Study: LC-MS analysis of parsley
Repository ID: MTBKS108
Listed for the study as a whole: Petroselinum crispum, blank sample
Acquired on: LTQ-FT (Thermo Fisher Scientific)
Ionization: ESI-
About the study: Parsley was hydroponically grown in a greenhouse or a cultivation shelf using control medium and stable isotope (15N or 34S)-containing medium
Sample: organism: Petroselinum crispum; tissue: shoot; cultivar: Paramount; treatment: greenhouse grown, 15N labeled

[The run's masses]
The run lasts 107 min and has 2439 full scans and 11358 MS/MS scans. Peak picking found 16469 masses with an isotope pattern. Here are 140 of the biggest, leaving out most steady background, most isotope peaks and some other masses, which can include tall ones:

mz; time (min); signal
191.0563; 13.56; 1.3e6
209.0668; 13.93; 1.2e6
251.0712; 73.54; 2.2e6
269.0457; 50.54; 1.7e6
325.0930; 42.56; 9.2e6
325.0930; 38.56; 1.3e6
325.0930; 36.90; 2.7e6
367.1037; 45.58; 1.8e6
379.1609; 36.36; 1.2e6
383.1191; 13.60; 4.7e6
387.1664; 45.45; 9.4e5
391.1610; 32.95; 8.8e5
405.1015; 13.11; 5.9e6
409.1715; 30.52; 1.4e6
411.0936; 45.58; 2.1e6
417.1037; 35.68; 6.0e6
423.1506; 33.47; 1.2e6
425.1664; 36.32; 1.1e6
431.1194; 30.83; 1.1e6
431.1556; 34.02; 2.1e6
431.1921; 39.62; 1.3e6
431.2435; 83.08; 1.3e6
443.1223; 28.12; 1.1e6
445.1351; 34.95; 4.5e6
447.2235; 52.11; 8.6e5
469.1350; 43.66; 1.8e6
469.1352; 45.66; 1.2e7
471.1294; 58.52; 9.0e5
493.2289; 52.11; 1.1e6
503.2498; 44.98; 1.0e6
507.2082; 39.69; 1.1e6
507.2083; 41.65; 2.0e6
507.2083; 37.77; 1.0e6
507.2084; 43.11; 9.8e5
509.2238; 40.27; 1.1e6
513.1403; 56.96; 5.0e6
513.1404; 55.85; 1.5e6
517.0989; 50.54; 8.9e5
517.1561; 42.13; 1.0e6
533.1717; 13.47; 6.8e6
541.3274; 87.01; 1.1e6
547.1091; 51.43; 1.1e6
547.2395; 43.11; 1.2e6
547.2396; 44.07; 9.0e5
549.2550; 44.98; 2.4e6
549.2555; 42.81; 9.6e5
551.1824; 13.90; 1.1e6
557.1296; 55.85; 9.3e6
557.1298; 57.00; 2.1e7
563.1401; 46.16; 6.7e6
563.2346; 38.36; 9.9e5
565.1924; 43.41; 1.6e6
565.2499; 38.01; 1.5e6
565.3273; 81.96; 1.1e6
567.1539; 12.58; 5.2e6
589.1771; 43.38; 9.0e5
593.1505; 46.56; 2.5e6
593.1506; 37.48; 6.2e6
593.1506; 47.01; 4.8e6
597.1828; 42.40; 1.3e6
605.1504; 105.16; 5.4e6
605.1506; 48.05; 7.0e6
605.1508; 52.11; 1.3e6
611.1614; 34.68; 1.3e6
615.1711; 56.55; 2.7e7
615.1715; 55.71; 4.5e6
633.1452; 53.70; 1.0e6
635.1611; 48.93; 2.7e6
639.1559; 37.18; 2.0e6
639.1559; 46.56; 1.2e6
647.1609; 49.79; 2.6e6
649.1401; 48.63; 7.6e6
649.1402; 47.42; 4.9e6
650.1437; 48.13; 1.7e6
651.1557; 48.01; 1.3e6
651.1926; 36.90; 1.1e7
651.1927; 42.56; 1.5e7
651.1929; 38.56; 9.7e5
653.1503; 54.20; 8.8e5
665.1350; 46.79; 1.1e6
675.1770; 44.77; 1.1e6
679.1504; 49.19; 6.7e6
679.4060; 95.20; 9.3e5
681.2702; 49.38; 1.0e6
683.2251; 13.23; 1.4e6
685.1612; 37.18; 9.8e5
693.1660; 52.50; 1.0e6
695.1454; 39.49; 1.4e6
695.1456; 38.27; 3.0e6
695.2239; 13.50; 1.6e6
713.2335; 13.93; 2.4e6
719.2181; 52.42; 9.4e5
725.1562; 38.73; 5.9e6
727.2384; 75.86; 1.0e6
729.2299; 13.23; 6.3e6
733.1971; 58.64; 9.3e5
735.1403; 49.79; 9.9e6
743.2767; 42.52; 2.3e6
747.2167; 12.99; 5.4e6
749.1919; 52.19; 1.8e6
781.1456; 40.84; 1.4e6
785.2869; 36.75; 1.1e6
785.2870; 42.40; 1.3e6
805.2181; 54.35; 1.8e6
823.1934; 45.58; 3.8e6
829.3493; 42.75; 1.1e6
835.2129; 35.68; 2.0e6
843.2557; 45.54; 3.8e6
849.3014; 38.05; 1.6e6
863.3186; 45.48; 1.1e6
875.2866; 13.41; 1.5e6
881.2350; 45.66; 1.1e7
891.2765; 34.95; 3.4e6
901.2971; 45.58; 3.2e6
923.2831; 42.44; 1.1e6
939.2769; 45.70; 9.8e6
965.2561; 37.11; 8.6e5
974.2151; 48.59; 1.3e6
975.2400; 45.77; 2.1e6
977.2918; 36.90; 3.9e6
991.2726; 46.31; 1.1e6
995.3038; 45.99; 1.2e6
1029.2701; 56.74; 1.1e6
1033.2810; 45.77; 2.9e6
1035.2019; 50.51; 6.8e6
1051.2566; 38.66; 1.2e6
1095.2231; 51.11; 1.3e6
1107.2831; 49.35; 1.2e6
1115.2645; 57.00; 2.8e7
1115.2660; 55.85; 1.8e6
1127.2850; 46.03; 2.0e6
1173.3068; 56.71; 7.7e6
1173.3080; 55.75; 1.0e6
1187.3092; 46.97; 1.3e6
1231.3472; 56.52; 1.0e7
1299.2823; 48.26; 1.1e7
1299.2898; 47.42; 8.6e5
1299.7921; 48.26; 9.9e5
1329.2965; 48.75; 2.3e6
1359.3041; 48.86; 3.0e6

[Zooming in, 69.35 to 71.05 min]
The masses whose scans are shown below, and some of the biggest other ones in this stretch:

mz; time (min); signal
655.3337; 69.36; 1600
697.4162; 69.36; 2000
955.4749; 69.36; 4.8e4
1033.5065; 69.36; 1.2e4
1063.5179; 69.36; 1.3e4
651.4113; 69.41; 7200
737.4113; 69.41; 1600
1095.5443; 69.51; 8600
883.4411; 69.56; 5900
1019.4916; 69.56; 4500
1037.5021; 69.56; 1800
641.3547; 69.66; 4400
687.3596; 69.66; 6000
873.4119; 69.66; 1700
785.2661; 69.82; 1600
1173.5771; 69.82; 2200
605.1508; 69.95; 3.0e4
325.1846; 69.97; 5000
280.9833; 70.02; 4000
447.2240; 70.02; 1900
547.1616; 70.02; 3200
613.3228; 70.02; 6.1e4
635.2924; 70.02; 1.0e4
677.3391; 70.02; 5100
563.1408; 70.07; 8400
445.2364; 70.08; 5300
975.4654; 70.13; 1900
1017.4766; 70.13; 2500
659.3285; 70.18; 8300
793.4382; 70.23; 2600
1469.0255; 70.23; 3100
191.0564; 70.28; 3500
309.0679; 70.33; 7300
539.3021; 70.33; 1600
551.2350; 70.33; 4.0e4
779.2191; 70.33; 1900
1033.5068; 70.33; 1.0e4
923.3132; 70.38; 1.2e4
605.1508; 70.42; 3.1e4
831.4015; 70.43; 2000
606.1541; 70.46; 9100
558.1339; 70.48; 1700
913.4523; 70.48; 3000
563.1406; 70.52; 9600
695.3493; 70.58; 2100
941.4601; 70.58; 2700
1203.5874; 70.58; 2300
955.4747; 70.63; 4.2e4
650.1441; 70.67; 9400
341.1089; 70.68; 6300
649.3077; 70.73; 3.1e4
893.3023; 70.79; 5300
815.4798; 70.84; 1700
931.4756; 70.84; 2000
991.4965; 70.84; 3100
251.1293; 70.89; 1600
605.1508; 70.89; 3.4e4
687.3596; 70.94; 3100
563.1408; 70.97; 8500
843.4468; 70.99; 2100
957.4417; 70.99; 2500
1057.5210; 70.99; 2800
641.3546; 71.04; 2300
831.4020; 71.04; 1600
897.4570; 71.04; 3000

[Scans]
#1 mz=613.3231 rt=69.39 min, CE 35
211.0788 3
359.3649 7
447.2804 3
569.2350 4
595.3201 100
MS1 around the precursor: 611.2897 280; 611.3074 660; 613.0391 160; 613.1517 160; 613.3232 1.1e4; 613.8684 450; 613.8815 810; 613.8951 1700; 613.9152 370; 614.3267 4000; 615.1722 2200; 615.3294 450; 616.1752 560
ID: Tentative composition C31H49O12-. A better scan would help confirm this.

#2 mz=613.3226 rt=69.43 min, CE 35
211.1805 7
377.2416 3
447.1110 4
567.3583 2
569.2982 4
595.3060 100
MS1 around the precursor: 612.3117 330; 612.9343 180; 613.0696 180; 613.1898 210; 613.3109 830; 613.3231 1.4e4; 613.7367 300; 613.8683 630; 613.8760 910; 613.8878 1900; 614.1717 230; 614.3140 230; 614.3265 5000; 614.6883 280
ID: Tentative composition C31H49O12-. A better scan would help confirm this.

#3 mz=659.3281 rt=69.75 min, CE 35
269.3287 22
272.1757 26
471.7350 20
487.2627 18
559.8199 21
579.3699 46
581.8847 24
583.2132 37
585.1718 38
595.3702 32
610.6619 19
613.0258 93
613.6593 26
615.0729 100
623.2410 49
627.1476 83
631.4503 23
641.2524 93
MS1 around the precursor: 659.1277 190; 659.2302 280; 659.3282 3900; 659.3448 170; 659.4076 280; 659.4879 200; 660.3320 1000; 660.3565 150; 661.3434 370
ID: Tentative composition C32H51O14-. Another ion of the same compound would help confirm this. Much of the strong signal is not assigned to this ion.

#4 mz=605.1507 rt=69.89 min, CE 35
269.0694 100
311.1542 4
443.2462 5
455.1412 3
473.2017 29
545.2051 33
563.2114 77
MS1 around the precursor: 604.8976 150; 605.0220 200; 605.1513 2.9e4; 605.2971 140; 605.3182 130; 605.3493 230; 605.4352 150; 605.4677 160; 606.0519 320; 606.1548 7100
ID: Tentative composition C28H29O15-. A better scan would help confirm this. Much of the strong signal is not assigned to this ion.

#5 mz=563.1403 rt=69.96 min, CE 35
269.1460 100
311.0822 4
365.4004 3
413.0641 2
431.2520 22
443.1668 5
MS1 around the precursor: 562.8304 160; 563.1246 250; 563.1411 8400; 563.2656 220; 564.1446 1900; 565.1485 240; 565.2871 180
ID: Ion formula C26H27O14-; adduct and structure open. A better scan would help confirm this. Much of the strong signal is not assigned to this ion.

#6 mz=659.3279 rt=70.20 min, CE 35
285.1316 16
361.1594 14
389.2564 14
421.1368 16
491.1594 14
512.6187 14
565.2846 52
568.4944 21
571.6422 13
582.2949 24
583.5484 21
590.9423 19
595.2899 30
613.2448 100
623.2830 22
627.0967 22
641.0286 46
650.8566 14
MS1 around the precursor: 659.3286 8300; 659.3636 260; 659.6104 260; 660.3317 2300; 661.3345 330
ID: Tentative composition C32H51O14-. Much of the strong signal is not assigned to this ion.

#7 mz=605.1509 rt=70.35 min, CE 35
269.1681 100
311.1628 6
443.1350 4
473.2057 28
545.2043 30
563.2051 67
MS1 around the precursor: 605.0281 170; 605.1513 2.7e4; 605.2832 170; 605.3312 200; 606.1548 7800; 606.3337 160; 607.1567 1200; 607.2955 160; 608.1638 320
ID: Tentative composition C28H29O15-. A better scan would help confirm this. Much of the strong signal is not assigned to this ion.

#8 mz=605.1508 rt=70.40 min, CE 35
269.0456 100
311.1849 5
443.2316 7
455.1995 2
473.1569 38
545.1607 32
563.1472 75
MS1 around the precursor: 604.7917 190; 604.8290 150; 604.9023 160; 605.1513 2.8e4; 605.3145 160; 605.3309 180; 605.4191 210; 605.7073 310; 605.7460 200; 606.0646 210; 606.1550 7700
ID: Tentative composition C28H29O15-. Much of the strong signal is not assigned to this ion.

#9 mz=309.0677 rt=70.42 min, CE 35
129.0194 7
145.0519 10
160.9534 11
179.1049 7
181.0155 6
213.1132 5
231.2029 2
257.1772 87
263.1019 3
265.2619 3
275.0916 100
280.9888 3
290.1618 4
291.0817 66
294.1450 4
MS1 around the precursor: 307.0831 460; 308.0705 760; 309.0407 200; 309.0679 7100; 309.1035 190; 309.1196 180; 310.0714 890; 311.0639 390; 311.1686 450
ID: No confident match or formula.

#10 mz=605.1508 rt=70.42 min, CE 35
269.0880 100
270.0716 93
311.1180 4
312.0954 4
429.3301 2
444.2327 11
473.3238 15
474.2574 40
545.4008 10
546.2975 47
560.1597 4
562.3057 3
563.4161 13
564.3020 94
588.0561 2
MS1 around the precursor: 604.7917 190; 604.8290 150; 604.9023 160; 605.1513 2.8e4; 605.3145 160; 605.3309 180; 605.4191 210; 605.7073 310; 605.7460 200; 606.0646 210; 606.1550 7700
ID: Tentative composition C28H29O15-. Much of the strong signal is not assigned to this ion.

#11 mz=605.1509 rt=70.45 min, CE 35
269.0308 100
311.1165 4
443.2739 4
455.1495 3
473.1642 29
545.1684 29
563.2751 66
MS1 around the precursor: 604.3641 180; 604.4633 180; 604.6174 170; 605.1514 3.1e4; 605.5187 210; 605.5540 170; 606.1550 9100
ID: Tentative composition C28H29O15-. A better scan would help confirm this. (p = 0.83).
Fragment ions: 269.0308: C11H9O8-

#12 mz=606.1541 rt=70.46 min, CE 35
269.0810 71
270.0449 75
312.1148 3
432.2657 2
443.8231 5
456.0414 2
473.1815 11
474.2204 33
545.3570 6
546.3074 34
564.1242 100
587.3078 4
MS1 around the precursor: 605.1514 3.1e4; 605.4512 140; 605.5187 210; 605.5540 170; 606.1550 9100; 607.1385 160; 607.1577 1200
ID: Tentative composition C28H29O15-. What was isolated is the M+1 isotope of that ion.

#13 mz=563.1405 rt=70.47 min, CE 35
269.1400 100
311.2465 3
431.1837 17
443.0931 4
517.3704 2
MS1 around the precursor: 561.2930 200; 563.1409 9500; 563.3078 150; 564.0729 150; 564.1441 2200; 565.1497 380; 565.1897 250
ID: Tentatively Apiin, O=c1cc(-c2ccc(O)cc2)oc2cc(OC3OC(CO)C(O)C(O)C3OC3OCC(O)(CO)C3O)cc(O)c12 or a related isomer (C26H28O14, [M-H]-). (p = 0.61). Likely class: Flavonoids. A better scan would help confirm this.
Structure candidates for C26H28O14 [M-H]-, most likely first: 0.41 Apiin, O=c1cc(-c2ccc(O)cc2)oc2cc(OC3OC(CO)C(O)C(O)C3OC3OCC(O)(CO)C3O)cc(O)c12; 0.05 Ambocin, O=c1c(-c2ccc(O)cc2)coc2cc(OC3OC(COC4OCC(O)(CO)C4O)C(O)C(O)C3O)cc(O)c12; 0.54 not listed
Fragment ions: 269.1400: C14H21O5-

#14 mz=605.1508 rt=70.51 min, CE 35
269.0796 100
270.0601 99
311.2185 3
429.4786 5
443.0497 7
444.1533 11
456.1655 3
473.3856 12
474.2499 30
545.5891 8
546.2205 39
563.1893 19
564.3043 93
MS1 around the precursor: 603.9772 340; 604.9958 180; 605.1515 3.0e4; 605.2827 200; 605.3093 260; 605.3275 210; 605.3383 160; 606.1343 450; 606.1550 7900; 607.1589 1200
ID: Tentative composition C28H29O15-. A better scan would help confirm this. Much of the strong signal is not assigned to this ion.

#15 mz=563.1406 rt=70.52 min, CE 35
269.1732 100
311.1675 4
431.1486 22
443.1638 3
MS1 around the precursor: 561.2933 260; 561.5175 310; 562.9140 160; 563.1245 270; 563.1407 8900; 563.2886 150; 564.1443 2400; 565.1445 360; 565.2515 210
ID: Tentative composition C26H27O14-. A better scan would help confirm this.

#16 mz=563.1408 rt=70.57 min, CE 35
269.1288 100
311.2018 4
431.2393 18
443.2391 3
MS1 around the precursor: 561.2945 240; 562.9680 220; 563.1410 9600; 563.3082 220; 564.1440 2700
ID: Tentative composition C26H27O14-. A better scan would help confirm this. Much of the strong signal is not assigned to this ion.

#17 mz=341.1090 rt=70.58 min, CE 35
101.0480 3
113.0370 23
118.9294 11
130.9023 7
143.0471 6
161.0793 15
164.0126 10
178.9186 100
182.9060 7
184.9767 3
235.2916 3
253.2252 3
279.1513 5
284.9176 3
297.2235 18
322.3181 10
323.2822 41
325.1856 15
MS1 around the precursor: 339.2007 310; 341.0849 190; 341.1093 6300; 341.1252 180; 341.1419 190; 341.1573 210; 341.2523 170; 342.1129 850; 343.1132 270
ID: Tentative composition C12H21O11-. A better scan would help confirm this. Much of the strong signal is not assigned to this ion.

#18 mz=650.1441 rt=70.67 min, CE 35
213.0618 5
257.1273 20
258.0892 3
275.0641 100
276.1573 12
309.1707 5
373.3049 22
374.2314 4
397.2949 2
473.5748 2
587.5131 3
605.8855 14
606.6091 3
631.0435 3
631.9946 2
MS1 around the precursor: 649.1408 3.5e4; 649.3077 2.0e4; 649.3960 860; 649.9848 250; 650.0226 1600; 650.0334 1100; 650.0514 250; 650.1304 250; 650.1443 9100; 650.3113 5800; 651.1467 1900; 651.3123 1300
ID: Candidate ion formulas, none certain: C20H33N3O19P-, score 0.47. The spectrum may be mixed.

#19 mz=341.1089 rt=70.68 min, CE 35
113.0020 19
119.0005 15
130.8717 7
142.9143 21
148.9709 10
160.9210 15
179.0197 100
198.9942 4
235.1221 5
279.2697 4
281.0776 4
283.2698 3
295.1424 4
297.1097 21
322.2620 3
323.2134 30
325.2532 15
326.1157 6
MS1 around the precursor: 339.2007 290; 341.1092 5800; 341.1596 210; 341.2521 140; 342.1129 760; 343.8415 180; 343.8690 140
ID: Tentative composition C12H21O11-. A better scan would help confirm this. Much of the strong signal is not assigned to this ion.

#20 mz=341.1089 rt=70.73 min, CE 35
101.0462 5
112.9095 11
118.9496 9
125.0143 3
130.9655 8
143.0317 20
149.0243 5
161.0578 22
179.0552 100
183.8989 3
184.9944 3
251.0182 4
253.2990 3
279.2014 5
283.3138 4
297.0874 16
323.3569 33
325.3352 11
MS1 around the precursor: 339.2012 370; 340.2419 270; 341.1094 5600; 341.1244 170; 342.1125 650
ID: Tentative composition C12H21O11-. Much of the strong signal is not assigned to this ion.

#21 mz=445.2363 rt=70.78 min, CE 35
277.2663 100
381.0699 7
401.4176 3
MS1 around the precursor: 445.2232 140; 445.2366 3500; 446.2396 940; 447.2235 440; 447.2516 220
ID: Candidate ion formulas, none certain: C22H38O7P-, score 0.68. The first would be C22H39O7P as [M-H]-.

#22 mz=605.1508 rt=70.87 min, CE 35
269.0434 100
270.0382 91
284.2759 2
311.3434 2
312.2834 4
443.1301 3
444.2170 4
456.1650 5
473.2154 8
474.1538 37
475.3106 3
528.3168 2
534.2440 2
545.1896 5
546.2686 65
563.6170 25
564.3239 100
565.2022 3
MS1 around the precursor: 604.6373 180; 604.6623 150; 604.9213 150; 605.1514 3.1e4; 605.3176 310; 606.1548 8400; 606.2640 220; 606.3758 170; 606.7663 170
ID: Tentative composition C28H29O15-.

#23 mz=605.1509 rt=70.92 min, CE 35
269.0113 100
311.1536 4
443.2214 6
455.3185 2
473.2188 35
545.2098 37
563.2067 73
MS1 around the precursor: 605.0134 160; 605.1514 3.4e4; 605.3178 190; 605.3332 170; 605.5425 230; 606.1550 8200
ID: Tentative composition C28H29O15-. A better scan would help confirm this. Much of the strong signal is not assigned to this ion.

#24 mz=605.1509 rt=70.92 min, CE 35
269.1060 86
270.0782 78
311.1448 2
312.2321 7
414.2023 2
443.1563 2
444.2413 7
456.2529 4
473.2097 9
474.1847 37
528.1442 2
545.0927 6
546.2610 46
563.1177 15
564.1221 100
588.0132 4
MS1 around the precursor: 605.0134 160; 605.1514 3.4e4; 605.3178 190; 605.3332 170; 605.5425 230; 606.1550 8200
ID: Tentative composition C28H29O15-. A better scan would help confirm this. Much of the strong signal is not assigned to this ion.

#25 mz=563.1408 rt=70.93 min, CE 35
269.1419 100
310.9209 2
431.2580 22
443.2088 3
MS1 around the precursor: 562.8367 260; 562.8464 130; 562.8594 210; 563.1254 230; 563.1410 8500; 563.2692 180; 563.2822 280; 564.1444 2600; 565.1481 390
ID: Ion formula C26H27O14-; adduct and structure open. A better scan would help confirm this.

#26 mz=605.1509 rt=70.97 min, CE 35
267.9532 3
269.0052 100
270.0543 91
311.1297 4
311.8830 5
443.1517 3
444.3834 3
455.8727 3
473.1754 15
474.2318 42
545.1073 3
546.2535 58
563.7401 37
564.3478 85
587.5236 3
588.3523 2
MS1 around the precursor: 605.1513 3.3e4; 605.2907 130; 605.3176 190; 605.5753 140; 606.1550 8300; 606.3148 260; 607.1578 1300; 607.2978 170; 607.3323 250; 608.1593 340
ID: Tentative composition C28H29O15-. A better scan would help confirm this. Much of the strong signal is not assigned to this ion.

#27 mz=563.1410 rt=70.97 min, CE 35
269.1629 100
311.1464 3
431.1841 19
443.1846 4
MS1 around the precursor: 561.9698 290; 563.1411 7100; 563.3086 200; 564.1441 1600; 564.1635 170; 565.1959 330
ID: Ion formula C26H27O14-; adduct and structure open. A better scan would help confirm this.

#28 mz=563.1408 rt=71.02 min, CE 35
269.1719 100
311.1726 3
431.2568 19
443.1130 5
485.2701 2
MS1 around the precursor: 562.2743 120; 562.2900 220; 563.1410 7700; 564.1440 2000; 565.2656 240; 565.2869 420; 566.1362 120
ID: Tentative composition C26H27O14-. A better scan would help confirm this. Much of the strong signal is not assigned to this ion.

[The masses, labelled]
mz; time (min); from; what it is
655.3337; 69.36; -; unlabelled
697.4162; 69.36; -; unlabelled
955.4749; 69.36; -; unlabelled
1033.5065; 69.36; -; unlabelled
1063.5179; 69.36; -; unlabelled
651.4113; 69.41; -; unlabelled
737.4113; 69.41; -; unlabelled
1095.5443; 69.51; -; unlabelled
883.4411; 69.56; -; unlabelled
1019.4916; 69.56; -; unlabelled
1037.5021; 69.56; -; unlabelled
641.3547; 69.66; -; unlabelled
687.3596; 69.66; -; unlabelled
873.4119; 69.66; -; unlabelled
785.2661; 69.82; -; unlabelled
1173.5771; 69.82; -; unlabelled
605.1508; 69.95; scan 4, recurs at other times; tentatively C28H29O15- (the spectrum may be mixed) (perhaps background, or a peak's tail)
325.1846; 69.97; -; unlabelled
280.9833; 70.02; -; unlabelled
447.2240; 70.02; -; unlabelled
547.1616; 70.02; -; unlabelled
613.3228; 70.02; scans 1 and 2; tentatively C31H49O12-
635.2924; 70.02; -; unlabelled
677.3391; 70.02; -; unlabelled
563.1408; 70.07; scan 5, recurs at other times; probably C26H27O14- (the spectrum may be mixed) (perhaps background, or a peak's tail)
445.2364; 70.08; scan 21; unlabelled
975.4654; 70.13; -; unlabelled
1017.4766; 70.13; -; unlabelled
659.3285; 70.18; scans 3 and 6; tentatively C32H51O14- (the spectrum may be mixed)
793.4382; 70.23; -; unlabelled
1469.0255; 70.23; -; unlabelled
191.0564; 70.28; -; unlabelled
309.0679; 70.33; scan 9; unlabelled
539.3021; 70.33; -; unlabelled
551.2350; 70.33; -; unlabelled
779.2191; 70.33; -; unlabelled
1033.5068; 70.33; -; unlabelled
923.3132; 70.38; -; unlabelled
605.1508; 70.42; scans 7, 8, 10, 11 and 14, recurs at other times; tentatively C28H29O15- (the spectrum may be mixed) (perhaps background, or a peak's tail)
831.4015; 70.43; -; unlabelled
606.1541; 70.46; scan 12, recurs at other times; perhaps an isotope peak of C28H29O15- (perhaps background, or a peak's tail)
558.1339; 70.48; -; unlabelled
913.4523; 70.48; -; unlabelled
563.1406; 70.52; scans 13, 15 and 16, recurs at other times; tentatively Apiin or an isomer, C26H28O14 [M-H]- (perhaps background, or a peak's tail)
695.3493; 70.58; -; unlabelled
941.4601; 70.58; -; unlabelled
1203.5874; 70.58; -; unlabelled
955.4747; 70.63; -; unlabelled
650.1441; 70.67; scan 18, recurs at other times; unlabelled (perhaps background, or a peak's tail)
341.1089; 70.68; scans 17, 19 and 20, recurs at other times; tentatively C12H21O11- (the spectrum may be mixed) (perhaps background, or a peak's tail)
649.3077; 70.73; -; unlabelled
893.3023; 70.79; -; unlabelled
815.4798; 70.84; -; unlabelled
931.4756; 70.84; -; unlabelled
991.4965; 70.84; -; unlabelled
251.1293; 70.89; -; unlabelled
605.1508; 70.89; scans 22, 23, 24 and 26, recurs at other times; tentatively C28H29O15- (perhaps background, or a peak's tail)
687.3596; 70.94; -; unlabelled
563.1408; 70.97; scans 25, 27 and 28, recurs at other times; probably C26H27O14- (perhaps background, or a peak's tail)
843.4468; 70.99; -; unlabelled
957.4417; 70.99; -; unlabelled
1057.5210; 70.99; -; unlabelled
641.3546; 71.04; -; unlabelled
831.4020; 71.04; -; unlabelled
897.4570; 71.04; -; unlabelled